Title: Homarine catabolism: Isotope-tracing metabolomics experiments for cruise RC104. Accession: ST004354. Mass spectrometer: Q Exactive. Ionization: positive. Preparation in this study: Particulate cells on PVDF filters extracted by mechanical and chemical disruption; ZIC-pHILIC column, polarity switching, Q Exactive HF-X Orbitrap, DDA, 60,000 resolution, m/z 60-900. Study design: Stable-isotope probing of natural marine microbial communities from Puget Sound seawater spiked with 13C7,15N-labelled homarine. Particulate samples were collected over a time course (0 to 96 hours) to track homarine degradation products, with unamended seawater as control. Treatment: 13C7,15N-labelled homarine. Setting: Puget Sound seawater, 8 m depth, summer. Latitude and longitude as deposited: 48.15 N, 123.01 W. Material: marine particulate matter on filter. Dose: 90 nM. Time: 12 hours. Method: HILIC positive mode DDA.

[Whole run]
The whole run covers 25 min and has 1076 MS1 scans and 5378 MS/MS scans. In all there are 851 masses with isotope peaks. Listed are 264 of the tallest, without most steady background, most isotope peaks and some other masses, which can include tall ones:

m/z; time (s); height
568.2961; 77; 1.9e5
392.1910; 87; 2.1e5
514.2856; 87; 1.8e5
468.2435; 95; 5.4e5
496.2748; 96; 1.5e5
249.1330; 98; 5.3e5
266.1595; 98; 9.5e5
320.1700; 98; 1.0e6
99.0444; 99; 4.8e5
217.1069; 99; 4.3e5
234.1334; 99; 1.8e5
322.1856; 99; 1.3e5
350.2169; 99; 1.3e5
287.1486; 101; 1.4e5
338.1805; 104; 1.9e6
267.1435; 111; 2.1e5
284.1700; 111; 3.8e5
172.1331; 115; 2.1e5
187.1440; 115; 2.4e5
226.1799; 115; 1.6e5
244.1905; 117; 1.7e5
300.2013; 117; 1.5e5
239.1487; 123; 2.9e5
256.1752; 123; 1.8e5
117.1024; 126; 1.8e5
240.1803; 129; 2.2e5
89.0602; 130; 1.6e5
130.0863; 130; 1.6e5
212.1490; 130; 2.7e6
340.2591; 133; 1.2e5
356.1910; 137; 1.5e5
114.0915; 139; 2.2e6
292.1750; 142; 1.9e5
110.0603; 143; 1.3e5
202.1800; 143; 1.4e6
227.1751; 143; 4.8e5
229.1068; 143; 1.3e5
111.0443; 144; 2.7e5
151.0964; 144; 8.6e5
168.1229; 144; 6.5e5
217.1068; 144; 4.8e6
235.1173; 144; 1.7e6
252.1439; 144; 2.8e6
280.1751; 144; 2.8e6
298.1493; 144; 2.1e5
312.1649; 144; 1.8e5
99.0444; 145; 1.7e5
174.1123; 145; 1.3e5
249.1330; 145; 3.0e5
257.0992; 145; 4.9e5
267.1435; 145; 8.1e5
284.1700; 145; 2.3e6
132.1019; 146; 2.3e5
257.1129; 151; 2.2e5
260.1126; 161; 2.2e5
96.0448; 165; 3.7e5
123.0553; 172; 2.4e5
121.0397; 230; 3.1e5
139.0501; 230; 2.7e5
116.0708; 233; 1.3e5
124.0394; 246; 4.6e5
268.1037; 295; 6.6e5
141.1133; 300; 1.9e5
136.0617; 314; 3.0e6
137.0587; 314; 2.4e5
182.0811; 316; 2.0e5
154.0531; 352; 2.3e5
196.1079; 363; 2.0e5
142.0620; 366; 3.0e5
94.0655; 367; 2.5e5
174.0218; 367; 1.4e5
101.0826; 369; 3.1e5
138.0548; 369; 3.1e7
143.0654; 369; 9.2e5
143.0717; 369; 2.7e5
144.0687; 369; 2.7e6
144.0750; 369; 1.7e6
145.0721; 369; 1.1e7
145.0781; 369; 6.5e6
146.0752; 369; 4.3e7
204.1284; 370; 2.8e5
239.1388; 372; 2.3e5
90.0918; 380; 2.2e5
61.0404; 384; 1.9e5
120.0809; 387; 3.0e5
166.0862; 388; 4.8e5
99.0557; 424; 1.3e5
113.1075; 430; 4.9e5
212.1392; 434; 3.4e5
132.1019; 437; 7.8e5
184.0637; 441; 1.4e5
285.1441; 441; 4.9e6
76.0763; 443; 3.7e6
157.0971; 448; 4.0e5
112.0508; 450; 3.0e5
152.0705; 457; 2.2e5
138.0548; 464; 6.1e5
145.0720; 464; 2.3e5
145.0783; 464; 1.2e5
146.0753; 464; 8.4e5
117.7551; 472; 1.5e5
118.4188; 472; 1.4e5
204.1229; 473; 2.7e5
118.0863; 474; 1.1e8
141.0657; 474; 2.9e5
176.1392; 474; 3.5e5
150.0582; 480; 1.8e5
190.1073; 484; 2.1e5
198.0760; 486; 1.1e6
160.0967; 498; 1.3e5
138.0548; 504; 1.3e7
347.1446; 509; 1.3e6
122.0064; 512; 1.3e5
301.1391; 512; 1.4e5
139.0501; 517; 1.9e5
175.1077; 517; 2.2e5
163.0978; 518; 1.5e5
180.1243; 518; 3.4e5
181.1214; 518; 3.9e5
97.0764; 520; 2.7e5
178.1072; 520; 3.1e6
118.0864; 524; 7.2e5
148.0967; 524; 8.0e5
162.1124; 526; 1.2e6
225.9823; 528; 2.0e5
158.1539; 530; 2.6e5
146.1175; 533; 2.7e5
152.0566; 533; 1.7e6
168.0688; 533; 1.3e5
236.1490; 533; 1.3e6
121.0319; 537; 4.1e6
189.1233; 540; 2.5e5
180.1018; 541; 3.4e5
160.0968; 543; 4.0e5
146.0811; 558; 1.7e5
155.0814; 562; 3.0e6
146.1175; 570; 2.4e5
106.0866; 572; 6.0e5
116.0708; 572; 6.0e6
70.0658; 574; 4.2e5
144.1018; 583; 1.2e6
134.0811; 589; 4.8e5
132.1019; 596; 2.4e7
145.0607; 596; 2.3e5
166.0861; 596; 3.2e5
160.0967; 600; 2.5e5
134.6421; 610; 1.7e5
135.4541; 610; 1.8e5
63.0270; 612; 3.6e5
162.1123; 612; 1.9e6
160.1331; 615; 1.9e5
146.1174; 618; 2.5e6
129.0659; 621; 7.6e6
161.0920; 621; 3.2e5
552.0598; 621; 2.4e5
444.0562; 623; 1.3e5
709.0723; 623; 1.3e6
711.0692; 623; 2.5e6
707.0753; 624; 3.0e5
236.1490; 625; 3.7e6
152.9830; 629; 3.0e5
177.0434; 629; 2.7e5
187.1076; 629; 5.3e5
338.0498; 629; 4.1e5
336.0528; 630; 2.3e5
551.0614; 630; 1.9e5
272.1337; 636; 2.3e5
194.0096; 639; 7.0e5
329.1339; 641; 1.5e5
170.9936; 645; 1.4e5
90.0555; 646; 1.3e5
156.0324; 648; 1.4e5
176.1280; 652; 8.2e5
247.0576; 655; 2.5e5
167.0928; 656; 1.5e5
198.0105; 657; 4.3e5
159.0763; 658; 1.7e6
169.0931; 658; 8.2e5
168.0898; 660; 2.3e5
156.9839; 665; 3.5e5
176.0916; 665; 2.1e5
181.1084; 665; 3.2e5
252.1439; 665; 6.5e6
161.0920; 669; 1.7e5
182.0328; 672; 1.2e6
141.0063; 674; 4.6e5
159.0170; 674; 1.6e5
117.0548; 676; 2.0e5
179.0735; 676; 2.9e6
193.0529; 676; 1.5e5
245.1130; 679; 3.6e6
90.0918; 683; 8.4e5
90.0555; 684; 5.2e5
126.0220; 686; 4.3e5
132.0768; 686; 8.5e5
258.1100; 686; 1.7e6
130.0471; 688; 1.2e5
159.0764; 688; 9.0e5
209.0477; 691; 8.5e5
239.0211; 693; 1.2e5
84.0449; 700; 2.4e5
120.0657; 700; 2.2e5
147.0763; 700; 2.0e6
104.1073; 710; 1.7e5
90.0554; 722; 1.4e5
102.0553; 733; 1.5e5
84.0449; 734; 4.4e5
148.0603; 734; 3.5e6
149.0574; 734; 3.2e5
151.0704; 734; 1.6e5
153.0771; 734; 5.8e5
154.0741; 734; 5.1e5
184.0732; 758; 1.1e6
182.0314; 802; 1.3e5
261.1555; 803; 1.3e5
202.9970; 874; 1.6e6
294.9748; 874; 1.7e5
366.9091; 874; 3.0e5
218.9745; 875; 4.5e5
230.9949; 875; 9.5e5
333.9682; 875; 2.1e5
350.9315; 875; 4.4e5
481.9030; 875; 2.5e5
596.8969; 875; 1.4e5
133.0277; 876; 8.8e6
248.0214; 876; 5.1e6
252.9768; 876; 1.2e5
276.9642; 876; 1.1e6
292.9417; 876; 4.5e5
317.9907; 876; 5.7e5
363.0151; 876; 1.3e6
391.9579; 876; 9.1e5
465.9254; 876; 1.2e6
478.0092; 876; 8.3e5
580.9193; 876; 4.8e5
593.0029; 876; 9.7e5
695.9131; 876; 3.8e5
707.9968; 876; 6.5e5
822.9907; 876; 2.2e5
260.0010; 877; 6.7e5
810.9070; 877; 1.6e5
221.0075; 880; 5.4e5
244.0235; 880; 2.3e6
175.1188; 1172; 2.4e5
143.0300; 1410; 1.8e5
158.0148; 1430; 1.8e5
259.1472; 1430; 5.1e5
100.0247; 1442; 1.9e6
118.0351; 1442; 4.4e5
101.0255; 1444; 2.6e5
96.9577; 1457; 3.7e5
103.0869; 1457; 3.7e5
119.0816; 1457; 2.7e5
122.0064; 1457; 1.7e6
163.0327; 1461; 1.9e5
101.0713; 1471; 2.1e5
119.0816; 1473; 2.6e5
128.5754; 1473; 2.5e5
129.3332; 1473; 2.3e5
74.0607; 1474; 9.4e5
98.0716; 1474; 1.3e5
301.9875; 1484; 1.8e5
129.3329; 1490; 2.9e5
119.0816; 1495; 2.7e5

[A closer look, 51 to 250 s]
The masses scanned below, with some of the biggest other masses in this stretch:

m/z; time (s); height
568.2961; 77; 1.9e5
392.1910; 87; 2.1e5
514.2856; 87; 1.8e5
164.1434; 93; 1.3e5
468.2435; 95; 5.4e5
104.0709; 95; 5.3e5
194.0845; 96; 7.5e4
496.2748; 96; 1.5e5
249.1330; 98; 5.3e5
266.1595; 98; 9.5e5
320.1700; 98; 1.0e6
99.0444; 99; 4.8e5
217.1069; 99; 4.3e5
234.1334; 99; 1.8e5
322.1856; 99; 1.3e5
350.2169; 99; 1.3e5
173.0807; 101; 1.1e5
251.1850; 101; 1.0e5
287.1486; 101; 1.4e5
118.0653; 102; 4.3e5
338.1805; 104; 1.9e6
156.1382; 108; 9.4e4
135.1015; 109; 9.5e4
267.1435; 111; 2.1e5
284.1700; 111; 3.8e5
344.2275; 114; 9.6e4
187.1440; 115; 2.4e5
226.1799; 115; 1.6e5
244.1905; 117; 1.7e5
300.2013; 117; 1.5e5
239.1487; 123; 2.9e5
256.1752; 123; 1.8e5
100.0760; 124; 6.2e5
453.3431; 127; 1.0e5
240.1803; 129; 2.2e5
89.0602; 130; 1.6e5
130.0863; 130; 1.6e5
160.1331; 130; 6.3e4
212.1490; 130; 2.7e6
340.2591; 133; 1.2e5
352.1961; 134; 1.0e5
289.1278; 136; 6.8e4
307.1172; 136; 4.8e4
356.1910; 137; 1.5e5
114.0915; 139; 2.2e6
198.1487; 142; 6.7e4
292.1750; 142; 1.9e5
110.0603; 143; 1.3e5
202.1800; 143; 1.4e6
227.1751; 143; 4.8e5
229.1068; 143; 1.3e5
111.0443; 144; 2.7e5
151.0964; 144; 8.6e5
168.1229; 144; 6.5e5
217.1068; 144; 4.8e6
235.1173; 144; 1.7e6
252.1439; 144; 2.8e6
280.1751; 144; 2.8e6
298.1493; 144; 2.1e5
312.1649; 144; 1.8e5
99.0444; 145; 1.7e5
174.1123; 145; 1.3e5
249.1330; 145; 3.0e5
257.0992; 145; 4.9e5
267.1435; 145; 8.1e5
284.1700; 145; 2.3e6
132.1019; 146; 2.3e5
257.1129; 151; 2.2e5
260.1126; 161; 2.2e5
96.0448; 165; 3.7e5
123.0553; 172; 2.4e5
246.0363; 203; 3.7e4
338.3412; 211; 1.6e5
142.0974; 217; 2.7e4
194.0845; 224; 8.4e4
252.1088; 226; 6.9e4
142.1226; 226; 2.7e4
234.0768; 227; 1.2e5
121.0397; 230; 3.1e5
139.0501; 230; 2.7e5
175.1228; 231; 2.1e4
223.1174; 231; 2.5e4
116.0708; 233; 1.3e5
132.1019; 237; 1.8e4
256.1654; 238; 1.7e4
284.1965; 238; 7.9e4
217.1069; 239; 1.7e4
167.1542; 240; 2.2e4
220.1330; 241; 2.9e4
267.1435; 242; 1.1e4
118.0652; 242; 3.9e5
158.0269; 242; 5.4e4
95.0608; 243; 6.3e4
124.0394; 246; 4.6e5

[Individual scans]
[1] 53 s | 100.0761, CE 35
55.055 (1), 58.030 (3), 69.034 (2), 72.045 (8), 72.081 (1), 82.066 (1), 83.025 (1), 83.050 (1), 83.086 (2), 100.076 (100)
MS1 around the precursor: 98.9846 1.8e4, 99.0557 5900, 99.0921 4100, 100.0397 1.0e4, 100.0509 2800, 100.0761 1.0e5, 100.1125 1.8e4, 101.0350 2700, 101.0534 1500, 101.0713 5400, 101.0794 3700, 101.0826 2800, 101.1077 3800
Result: Precursor loses NH3 to 83.050, C2H4 to 72.045, CH5N to 69.034, C3H6 to 58.030. Fragments with one fitting formula: 83.050 C5H7O+, 82.066 C5H8N+, 72.081 C4H10N+, 72.045 C3H6NO+, 69.034 C4H5O+. No confident formula. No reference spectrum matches.

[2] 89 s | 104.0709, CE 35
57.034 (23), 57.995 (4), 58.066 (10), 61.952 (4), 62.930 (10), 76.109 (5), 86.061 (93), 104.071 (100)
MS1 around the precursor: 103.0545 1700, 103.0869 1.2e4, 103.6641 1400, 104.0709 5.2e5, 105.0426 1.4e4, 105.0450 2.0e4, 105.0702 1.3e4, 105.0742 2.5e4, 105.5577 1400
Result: Likely 3-aminoisobutanoic acid, CC(CN)C(=O)O (C4H9NO2, [M+H]+). Confidence 0.79.
Peaks: 57.034 = C3H5O+; 58.066 = C3H8N+; 86.061 = C4H8NO+; 104.071 = precursor
Candidates for C4H9NO2 [M+H]+, with the chance of each: 3-aminoisobutanoic acid, CC(CN)C(=O)O (0.79); other (0.21)

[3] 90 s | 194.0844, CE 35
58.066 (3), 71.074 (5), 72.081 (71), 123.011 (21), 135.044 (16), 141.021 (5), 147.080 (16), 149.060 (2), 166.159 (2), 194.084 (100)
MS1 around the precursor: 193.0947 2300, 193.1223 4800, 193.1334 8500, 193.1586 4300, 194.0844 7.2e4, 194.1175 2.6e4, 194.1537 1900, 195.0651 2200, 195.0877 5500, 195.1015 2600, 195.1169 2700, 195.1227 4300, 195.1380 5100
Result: Tentative composition C7H16NO3S+. Confidence 0.77.
Peaks: 58.066 = C3H8N+; 72.081 = C4H10N+; 123.011 = C3H7O3S+; 194.084 = precursor

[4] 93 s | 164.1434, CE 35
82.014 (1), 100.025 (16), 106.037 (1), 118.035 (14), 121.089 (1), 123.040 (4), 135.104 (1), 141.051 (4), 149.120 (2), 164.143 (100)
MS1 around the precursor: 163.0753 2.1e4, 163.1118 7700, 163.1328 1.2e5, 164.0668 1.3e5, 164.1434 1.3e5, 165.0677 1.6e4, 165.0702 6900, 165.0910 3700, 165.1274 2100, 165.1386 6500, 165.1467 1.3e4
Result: Tentative composition C11H18N+. The call may need more than this one scan. The spectrum may be mixed.

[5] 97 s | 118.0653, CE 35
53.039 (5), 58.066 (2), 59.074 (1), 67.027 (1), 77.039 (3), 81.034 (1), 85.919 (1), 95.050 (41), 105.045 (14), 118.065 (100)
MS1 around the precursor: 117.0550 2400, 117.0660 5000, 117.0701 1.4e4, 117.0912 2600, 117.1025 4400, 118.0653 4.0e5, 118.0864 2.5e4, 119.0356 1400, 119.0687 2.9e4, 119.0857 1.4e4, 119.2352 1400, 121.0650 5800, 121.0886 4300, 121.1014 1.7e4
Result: Tentative composition C8H8N+.

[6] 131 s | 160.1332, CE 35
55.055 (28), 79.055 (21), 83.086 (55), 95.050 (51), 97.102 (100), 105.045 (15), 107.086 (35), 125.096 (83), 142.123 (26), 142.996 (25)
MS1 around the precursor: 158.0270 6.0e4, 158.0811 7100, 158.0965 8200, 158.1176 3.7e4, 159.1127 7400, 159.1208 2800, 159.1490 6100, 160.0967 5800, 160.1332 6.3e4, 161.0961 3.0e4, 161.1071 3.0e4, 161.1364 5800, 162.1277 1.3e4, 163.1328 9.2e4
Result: The ion is C8H18NO2+. Confidence 1.00.
Peaks: 55.055 = C4H7+; 79.055 = C6H7+; 83.086 = C6H11+; 97.102 = C7H13+; 107.086 = C8H11+; 125.096 = C8H13O+; 142.123 = C8H16NO+

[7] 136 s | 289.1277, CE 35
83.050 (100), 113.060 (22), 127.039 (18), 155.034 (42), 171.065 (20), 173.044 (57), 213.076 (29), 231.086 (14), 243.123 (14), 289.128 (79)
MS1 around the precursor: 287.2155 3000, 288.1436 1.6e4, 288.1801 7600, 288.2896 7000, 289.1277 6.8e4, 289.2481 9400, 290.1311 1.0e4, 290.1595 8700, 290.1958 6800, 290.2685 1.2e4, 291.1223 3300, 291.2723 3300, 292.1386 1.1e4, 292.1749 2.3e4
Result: The ion is C13H21O7+. Confidence 0.99.
Peaks: 83.050 = C5H7O+; 113.060 = C6H9O2+; 127.039 = C6H7O3+; 155.034 = C7H7O4+; 171.065 = C8H11O4+; 173.044 = C7H9O5+; 213.076 = C10H13O5+; 231.086 = C10H15O6+; 243.123 = C12H19O5+; 289.128 = precursor

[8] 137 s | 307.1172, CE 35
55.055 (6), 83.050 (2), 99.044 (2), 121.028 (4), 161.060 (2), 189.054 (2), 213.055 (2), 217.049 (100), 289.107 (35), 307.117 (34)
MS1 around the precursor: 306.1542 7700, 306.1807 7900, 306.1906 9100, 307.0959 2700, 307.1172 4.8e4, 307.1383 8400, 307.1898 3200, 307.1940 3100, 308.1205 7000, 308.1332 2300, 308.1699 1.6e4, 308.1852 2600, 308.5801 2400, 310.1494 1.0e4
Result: Ion C16H19O6+, likely [M+H]+ of C16H18O6; structure open. Confidence 0.93.
Peaks: 55.055 = C4H7+; 121.028 = C7H5O2+; 217.049 = C12H9O4+; 289.107 = C16H17O5+; 307.117 = precursor

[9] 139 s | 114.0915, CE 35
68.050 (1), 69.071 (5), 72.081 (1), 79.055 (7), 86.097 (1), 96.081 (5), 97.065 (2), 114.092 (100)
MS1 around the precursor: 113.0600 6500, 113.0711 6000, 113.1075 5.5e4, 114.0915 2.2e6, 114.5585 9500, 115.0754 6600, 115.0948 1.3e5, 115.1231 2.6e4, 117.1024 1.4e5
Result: C6H11NO, seen as [M+H]+. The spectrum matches Caprolactam, O=C1CCCCCN1 (MSI level 2). Ambiguous: Cyclohexanone oxime (ON=C1CCCCC1) fits too. Belongs to Lactams.
Peaks: 68.050 = C4H6N+; 69.071 = C5H9+; 72.081 = C4H10N+; 79.055 = C6H7+; 86.097 = C5H12N+; 96.081 = C6H10N+; 97.065 = C6H9O+; 114.092 = precursor

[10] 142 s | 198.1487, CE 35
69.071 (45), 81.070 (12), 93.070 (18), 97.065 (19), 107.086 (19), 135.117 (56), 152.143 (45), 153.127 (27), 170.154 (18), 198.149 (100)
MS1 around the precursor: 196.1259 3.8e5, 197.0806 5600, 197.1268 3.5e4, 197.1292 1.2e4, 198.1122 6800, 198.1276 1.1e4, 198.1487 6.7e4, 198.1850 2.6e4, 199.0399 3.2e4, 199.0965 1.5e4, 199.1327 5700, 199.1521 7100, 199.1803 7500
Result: The ion is C11H20NO2+. Confidence 1.00.
Peaks: 69.071 = C5H9+; 81.070 = C6H9+; 93.070 = C7H9+; 97.065 = C6H9O+; 107.086 = C8H11+; 135.117 = C10H15+; 152.143 = C10H18N+; 153.127 = C10H17O+; 170.154 = C10H20NO+; 198.149 = precursor
Candidates for C11H19NO2 [M+H]+, with the chance of each: azacyclododecane-2,12-dione, O=C1CCCCCCCCCC(=O)N1 (0.11); other (0.89)

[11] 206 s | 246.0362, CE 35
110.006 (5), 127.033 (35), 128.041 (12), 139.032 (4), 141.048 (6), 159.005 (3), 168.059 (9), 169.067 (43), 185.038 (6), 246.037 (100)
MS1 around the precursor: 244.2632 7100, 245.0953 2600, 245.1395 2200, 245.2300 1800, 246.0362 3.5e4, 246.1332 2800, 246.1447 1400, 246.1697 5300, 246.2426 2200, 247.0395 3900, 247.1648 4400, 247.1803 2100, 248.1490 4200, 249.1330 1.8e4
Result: Best formula C8H11N3O2S2 as [M+H]+; not identified further.
Peaks: 110.006 = C5H4NS+; 127.033 = C5H7N2S+; 139.032 = C6H7N2S+; 141.048 = C6H9N2S+; 159.005 = C5H7N2S2+; 168.059 = C7H10N3S+; 169.067 = C7H11N3S+•; 185.038 = C7H9N2O2S+; 246.037 = precursor

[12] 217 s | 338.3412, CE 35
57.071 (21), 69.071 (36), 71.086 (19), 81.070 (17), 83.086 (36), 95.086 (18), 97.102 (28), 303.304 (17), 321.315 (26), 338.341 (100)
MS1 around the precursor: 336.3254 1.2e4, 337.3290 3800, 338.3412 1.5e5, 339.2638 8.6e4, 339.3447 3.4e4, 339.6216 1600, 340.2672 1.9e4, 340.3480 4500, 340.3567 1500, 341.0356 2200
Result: Ion C22H44NO+, likely [M+H]+ of C22H43NO; structure open. Confidence 0.95. Likely class: Fatty Acyls.
Peaks: 57.071 = C4H9+; 69.071 = C5H9+; 71.086 = C5H11+; 81.070 = C6H9+; 83.086 = C6H11+; 95.086 = C7H11+; 97.102 = C7H13+; 338.341 = precursor

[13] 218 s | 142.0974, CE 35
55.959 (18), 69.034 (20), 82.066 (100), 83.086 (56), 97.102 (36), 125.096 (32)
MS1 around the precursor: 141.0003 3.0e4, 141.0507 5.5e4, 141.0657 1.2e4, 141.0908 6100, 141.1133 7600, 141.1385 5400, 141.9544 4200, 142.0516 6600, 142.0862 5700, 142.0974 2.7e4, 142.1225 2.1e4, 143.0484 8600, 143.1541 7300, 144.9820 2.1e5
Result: The ion is C6H12N3O+. The spectrum may be mixed.

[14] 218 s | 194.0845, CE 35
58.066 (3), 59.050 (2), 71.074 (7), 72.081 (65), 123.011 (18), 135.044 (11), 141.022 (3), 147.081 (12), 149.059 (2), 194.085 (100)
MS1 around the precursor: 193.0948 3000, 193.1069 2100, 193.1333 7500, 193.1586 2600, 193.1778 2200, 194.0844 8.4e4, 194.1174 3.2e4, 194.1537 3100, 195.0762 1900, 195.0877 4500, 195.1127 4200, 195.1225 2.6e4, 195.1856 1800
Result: Tentative composition C7H16NO3S+. Confidence 0.77.
Peaks: 58.066 = C3H8N+; 72.081 = C4H10N+; 123.011 = C3H7O3S+; 194.085 = precursor

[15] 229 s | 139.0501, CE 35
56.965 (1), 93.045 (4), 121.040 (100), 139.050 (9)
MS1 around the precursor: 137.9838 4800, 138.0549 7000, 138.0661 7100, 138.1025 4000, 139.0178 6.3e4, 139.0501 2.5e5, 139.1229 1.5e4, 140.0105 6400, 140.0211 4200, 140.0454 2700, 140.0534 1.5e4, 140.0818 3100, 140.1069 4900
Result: Ion C6H7N2O2+, likely [M+H]+ of C6H6N2O2; structure open. Confidence 0.98.
Peaks: 121.040 = C6H5N2O+; 139.050 = precursor
Candidates for C6H6N2O2 [M+H]+, with the chance of each: Urocanic acid, O=C(O)C=Cc1cnc[nH]1 (0.49); 2-aminonicotinic acid, Nc1ncccc1C(=O)O (0.08); other (0.43)

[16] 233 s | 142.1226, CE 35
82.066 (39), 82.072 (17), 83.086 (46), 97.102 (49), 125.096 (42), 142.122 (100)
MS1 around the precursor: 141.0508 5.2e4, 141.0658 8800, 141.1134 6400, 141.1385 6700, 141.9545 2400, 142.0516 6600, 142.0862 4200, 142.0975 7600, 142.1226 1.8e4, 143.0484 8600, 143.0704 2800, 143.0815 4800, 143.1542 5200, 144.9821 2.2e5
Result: Ion C8H16NO+, likely [M+H]+ of C8H15NO; structure open. Confidence 0.83. The spectrum may be mixed.
Peaks: 82.066 = C5H8N+; 83.086 = C6H11+; 97.102 = C7H13+; 125.096 = C8H13O+; 142.122 = precursor
Candidates for C8H15NO [M+H]+, with the chance of each: 3-amino-4,4-dimethylcyclohexan-1-one, CC1(C)CCC(=O)CC1N (0.13); other (0.87)

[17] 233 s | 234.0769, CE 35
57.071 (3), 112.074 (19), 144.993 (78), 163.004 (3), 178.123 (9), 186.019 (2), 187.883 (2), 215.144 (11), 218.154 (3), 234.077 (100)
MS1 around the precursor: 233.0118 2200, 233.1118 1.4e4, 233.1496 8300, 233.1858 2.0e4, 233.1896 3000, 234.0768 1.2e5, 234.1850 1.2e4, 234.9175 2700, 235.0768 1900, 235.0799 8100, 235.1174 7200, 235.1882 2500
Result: [M+Na]+ of C7H17NO4S; best candidate, uncertain: C[N+](C)(CCO)CCCS(=O)(=O)[O-]. Confidence 0.54. Likely class: Organic sulfonic acids and derivatives.
Peaks: 112.074 = C4H11NNaO+; 144.993 = C3H6NaO3S+; 234.077 = precursor
Candidates for C7H17NO4S [M+Na]+, with the chance of each: C[N+](C)(CCO)CCCS(=O)(=O)[O-] (0.54); other (0.46)

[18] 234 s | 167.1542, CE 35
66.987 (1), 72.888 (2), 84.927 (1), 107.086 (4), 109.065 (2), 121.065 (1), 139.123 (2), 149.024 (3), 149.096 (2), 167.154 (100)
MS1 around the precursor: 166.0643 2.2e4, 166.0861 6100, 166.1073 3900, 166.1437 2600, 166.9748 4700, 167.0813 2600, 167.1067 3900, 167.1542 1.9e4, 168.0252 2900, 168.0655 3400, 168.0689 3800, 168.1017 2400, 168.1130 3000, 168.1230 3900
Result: Tentative composition C10H19N2+.

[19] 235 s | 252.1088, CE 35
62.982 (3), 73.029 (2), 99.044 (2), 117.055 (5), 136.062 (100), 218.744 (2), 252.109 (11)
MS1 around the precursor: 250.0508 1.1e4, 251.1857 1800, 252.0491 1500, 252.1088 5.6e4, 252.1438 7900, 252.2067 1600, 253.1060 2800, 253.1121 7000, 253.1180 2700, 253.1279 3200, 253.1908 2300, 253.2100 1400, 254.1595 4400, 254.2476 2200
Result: [M+H]+ of C10H13N5O3; best candidate, uncertain: Deoxyadenosine, Nc1ncnc2c1ncn2C1CC(O)C(CO)O1. Confidence 0.56.
Peaks: 117.055 = C5H9O3+; 136.062 = C5H6N5+; 252.109 = precursor
Candidates for C10H13N5O3 [M+H]+, with the chance of each: Deoxyadenosine, Nc1ncnc2c1ncn2C1CC(O)C(CO)O1 (0.56); 5'-deoxyadenosine, CC1OC(n2cnc3c(N)ncnc32)C(O)C1O (0.05); other (0.39)

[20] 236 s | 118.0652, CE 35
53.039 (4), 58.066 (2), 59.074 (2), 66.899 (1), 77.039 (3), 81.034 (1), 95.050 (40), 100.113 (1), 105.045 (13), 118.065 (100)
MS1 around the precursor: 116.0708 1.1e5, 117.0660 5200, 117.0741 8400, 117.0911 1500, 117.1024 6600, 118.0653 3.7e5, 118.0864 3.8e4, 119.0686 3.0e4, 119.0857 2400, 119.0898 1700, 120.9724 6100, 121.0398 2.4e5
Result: Tentative composition C8H8N+.

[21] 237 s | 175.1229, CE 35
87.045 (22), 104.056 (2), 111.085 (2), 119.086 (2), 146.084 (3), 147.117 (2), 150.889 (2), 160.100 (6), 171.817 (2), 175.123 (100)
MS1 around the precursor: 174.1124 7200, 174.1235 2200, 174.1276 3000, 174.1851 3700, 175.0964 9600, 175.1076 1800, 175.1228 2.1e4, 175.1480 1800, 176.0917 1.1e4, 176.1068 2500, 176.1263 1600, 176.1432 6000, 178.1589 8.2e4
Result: The ion is C11H15N2+. This scan alone may not settle the call.

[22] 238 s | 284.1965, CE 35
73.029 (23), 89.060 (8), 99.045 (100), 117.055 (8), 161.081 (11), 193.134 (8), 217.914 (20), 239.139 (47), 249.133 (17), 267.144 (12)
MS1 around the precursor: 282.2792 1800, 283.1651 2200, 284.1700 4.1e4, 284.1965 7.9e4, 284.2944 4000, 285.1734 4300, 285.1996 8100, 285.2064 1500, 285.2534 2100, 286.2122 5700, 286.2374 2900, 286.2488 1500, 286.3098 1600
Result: Tentative composition C14H26N3O3+. This scan alone may not settle the call. Confidence 0.84.
Peaks: 73.029 = C3H5O2+; 99.045 = C5H7O2+; 117.055 = C5H9O3+; 193.134 = C11H17N2O+; 239.139 = C12H19N2O3+

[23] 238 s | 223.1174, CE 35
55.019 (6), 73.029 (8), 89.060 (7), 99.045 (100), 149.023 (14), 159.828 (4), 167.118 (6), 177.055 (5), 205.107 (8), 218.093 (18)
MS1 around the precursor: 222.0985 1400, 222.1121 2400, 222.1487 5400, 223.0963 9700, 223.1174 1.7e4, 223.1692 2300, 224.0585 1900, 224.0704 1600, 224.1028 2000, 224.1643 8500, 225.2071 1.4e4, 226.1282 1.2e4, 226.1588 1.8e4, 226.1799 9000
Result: Tentative composition C9H19O6+. This scan alone may not settle the call. Confidence 0.85.
Peaks: 55.019 = C3H3O+; 73.029 = C3H5O2+; 89.060 = C4H9O2+; 99.045 = C5H7O2+; 205.107 = C9H17O5+
Candidates for C9H18O6 [M+H]+, with the chance of each: 4,6-dihydroxy-2,3,5-trimethoxyhexanal, COC(C=O)C(OC)C(O)C(CO)OC (0.05); 2,3,6-Tri-O-methyl-mannose, COCC(O)C(O)C(OC)C(C=O)OC (0.05); other (0.90)

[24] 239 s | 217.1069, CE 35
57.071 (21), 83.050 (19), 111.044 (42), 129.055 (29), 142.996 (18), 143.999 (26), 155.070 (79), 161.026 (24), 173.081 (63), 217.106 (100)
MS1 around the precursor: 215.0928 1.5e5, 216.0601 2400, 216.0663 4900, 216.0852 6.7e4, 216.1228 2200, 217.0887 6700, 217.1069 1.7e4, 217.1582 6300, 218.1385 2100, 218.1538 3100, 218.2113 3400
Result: Tentative composition C10H17O5+. Confidence 0.63.
Peaks: 57.071 = C4H9+; 83.050 = C5H7O+; 111.044 = C6H7O2+; 129.055 = C6H9O3+; 155.070 = C8H11O3+; 173.081 = C8H13O4+; 217.106 = precursor
Candidates for C10H16O5 [M+H]+, with the chance of each: Lactone G (AA-DEG), O=C1CCCCC(=O)OCCOCCO1 (0.11); other (0.89)

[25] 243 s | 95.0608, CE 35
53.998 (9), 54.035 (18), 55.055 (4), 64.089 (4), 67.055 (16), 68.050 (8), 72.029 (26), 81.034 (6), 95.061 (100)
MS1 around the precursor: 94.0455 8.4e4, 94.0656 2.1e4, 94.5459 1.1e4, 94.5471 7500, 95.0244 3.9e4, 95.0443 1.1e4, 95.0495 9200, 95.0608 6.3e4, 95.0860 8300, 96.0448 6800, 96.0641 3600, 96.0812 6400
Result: Precursor loses HCN to 68.050. No confident formula. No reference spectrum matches. The spectrum may be mixed.

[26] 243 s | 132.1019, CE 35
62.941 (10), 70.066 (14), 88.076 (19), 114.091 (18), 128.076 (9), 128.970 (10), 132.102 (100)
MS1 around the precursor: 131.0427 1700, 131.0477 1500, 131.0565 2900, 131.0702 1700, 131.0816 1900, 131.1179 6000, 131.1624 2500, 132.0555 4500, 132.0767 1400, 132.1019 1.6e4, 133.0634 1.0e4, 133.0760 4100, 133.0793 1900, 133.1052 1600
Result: Likely 4-(2-Hydroxyethyl)morpholine, OCCN1CCOCC1 or a close isomer (C6H13NO2, [M+H]+). Confidence 0.71.
Peaks: 70.066 = C4H8N+; 88.076 = C4H10NO+; 114.091 = C6H12NO+; 132.102 = precursor

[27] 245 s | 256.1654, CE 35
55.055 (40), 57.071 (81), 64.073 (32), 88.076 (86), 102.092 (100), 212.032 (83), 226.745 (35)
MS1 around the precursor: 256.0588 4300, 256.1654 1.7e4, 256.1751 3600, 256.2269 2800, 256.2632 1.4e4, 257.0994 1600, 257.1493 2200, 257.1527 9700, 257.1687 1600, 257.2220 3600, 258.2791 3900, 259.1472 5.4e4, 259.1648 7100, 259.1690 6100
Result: Tentative composition C12H22N3O3+. Confidence 0.65. The spectrum may be mixed.
Peaks: 55.055 = C4H7+; 57.071 = C4H9+; 88.076 = C4H10NO+; 102.092 = C5H12NO+

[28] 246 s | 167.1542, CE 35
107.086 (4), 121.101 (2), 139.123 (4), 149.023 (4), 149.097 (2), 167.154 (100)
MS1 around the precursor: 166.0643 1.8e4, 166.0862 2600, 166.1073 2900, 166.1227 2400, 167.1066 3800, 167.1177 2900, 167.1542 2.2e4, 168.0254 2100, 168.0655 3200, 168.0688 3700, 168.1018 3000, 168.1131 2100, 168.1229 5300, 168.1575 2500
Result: The ion is C10H19N2+. Confidence 0.97.
Peaks: 107.086 = C8H11+; 121.101 = C9H13+; 139.123 = C8H15N2+; 167.154 = precursor

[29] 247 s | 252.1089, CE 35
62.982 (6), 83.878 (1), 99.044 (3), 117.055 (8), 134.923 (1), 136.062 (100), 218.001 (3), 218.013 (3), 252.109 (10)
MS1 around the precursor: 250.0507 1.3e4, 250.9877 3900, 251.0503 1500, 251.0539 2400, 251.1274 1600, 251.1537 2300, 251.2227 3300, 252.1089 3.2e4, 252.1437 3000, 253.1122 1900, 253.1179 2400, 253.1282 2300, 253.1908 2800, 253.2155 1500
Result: [M+H]+ of C10H13N5O3; best candidate, uncertain: Deoxyadenosine, Nc1ncnc2c1ncn2C1CC(O)C(CO)O1. Confidence 0.56.
Peaks: 117.055 = C5H9O3+; 136.062 = C5H6N5+; 252.109 = precursor
Candidates for C10H13N5O3 [M+H]+, with the chance of each: Deoxyadenosine, Nc1ncnc2c1ncn2C1CC(O)C(CO)O1 (0.56); 5'-deoxyadenosine, CC1OC(n2cnc3c(N)ncnc32)C(O)C1O (0.05); other (0.39)

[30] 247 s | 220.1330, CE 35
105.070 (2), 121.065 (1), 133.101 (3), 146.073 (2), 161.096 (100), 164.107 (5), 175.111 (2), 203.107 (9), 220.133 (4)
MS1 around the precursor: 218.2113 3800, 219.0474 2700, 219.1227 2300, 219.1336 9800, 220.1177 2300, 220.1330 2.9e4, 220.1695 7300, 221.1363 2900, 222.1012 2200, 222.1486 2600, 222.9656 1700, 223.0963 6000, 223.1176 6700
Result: The ion is C13H18NO2+. Confidence 0.98.
Peaks: 161.096 = C11H13O+; 164.107 = C10H14NO+; 203.107 = C13H15O2+; 220.133 = precursor

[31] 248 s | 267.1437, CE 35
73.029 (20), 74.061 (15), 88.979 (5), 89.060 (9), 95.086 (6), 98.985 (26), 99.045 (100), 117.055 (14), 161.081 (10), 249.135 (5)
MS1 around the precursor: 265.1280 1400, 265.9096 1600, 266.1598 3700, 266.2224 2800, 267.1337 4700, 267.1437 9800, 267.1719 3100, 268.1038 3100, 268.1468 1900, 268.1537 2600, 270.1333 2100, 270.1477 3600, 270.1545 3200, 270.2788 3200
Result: Ion C11H23O7+, likely [M+H]+ of C11H22O7; structure open. Confidence 0.95.
Peaks: 73.029 = C3H5O2+; 89.060 = C4H9O2+; 95.086 = C7H11+; 99.045 = C5H7O2+; 117.055 = C5H9O3+; 161.081 = C7H13O4+
Candidates for C11H22O7 [M+H]+, with the chance of each: O=C(O)CCOCCOCCOCCOCCO (in silico) (0.04); O=C(CCO)OCCOCCOCCOCCO (in silico) (0.03); O=C(CCOCCO)OCCOCCOCCO (in silico) (0.03); other (0.90)

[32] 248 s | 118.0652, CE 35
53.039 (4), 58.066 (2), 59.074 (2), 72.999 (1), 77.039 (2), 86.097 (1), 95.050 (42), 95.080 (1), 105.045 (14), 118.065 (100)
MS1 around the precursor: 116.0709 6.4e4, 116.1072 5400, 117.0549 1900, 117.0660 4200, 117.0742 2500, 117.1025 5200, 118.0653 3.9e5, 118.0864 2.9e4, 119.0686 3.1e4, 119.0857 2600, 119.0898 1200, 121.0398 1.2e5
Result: Tentative composition C8H8N+.

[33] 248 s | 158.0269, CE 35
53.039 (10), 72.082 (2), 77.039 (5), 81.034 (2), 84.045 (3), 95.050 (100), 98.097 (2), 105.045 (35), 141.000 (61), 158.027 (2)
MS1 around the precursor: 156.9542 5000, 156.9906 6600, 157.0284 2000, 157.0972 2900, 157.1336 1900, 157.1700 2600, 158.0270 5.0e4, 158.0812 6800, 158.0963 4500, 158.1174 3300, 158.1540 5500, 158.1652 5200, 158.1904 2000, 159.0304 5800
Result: Benzenesulfonamide, C6H7NO2S, [M+H]+, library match (level 2). SMILES c1ccc(S(=N)(=O)O)cc1.
Peaks: 53.039 = C4H5+; 77.039 = C6H5+ phenyl; 81.034 = C5H5O+; 95.050 = C6H7O+; 141.000 = C6H5O2S+; 158.027 = precursor

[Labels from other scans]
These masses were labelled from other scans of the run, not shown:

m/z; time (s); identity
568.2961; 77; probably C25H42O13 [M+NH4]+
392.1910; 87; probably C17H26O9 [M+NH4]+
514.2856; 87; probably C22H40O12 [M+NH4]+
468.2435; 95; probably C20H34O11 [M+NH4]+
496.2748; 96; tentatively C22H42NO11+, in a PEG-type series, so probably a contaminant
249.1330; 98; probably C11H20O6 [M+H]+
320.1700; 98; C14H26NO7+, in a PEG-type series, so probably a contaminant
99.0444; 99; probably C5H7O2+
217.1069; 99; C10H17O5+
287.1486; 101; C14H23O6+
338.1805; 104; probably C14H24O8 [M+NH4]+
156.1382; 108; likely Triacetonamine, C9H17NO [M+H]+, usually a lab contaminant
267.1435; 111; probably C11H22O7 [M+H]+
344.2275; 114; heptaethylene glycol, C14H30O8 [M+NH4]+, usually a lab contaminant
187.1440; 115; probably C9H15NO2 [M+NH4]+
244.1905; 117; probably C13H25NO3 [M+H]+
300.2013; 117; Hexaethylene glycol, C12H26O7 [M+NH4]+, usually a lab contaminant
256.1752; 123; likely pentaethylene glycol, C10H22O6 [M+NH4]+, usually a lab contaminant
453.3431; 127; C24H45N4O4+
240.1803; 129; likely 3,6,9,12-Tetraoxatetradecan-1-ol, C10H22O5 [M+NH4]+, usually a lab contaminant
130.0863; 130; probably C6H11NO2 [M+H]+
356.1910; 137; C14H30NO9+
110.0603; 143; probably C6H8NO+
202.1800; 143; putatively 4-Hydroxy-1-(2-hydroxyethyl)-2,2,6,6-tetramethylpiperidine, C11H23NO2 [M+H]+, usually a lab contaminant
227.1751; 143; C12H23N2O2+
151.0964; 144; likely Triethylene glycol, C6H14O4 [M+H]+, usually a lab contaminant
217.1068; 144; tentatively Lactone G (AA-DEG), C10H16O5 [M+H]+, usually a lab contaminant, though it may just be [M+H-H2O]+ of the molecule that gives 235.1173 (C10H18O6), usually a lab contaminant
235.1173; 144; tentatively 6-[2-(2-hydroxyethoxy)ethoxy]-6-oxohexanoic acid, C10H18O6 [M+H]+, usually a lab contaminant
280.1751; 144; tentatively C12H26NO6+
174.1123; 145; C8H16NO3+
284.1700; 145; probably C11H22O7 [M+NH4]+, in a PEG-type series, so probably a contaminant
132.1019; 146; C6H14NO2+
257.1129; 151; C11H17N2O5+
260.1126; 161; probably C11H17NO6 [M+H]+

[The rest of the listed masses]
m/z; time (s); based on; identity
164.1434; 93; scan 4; tentatively C11H18N+ (the spectrum may be mixed)
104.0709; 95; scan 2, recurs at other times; likely 3-aminoisobutanoic acid, C4H9NO2 [M+H]+ (perhaps background, or a peak's tail)
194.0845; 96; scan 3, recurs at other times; tentatively C7H16NO3S+ (perhaps background, or a peak's tail)
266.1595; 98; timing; probably [M+NH4]+ of the molecule that gives 249.1330 (C11H20O6)
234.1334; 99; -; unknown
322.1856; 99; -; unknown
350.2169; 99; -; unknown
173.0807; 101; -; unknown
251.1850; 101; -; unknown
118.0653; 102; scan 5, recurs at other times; tentatively C8H8N+ (perhaps background, or a peak's tail)
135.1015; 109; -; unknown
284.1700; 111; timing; probably [M+NH4]+ of the molecule that gives 267.1435 (C11H22O7)
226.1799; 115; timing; probably [M+H-H2O]+ of the molecule that gives 244.1905 (C13H25NO3)
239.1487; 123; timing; probably [M+H]+ of the molecule that gives 256.1752 (likely pentaethylene glycol), usually a lab contaminant
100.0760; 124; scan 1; unknown
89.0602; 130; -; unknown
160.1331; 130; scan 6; C8H18NO2+
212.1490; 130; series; probably a PEG-type polymer or detergent, one of a series 44.026 Da apart in neutral mass
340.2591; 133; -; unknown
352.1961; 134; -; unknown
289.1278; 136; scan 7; C13H21O7+
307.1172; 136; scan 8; probably C16H18O6 [M+H]+
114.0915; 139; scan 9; putatively Caprolactam or an isomer, C6H11NO [M+H]+, usually a lab contaminant
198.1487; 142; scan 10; C11H20NO2+
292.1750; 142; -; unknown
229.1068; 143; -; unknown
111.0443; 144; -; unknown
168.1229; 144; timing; probably [M+NH4]+ of the molecule that gives 151.0964 (likely Triethylene glycol), usually a lab contaminant
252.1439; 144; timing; probably [M+NH4]+ of the molecule that gives 235.1173 (C10H18O6), usually a lab contaminant
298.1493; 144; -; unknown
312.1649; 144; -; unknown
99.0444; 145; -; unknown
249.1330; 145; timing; probably [M+H-H2O]+ of the molecule that gives 284.1700 (C11H22O7), in a PEG-type series, so probably a contaminant
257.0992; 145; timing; probably [M+Na]+ of the molecule that gives 235.1173 (C10H18O6), usually a lab contaminant
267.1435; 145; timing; probably [M+H]+ of the molecule that gives 284.1700 (C11H22O7), in a PEG-type series, so probably a contaminant
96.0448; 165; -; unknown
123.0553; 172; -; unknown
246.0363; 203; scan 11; probably C8H11N3O2S2 [M+H]+
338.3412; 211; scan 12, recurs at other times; probably C22H43NO [M+H]+ (perhaps background, or a peak's tail)
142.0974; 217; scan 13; probably C6H12N3O+ (the spectrum may be mixed)
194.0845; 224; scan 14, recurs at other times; tentatively C7H16NO3S+ (perhaps background, or a peak's tail)
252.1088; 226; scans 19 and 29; tentatively Deoxyadenosine, C10H13N5O3 [M+H]+
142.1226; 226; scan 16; probably C8H15NO [M+H]+ (the spectrum may be mixed)
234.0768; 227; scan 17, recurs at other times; tentatively C[N+](C)(CCO)CCCS(=O)(=O)[O-], C7H17NO4S [M+Na]+, usually a lab contaminant (perhaps background, or a peak's tail)
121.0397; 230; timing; probably [M+H-H2O]+ of the molecule that gives 139.0501 (C6H6N2O2)
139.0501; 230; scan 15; probably C6H6N2O2 [M+H]+
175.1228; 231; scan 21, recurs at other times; probably C11H15N2+ (perhaps background, or a peak's tail)
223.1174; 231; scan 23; tentatively C9H19O6+
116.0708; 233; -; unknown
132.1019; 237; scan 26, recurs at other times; likely 4-(2-Hydroxyethyl)morpholine or an isomer, C6H13NO2 [M+H]+, usually a lab contaminant (perhaps background, or a peak's tail)
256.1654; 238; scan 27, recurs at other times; tentatively C12H22N3O3+ (the spectrum may be mixed) (perhaps background, or a peak's tail)
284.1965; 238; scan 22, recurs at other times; tentatively C14H26N3O3+ (perhaps background, or a peak's tail)
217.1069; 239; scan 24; tentatively C10H17O5+
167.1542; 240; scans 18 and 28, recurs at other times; tentatively C10H19N2+ (perhaps background, or a peak's tail)
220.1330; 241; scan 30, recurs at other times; C13H18NO2+ (perhaps background, or a peak's tail)
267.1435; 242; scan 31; probably C11H22O7 [M+H]+
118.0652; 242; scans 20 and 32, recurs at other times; tentatively C8H8N+ (perhaps background, or a peak's tail)
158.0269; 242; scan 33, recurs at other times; putatively Benzenesulfonamide, C6H7NO2S [M+H]+ (perhaps background, or a peak's tail)
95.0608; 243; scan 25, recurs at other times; unknown (perhaps background, or a peak's tail)
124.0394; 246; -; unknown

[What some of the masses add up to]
- At 98 s, 2 masses probably come from one molecule, C11H20O6: 249.1330 [M+H]+ and 266.1595 [M+NH4]+.
- At 111 s, 2 masses probably come from one molecule, C11H22O7: 267.1435 [M+H]+ and 284.1700 [M+NH4]+.
- At 117 s, 2 masses probably come from one molecule, C13H25NO3: 244.1905 [M+H]+ and 226.1799 [M+H-H2O]+.
- At 123 s, 2 masses probably come from one molecule, likely pentaethylene glycol (C10H22O6), usually a lab contaminant: 256.1752 [M+NH4]+ and 239.1487 [M+H]+.
- At 144 s, 2 masses probably come from one molecule, likely Triethylene glycol (C6H14O4), usually a lab contaminant: 151.0964 [M+H]+ and 168.1229 [M+NH4]+.
- At 144 s, 3 masses probably come from one molecule, tentatively 6-[2-(2-hydroxyethoxy)ethoxy]-6-oxohexanoic acid (C10H18O6), usually a lab contaminant: 235.1173 [M+H]+, 257.0992 [M+Na]+ and 252.1439 [M+NH4]+.
- At 145 s, 3 masses probably come from one molecule, C11H22O7, in a PEG-type series, so probably a contaminant: 284.1700 [M+NH4]+, 267.1435 [M+H]+ and 249.1330 [M+H-H2O]+.
- At 230 s, 2 masses probably come from one molecule, C6H6N2O2: 139.0501 [M+H]+ and 121.0397 [M+H-H2O]+.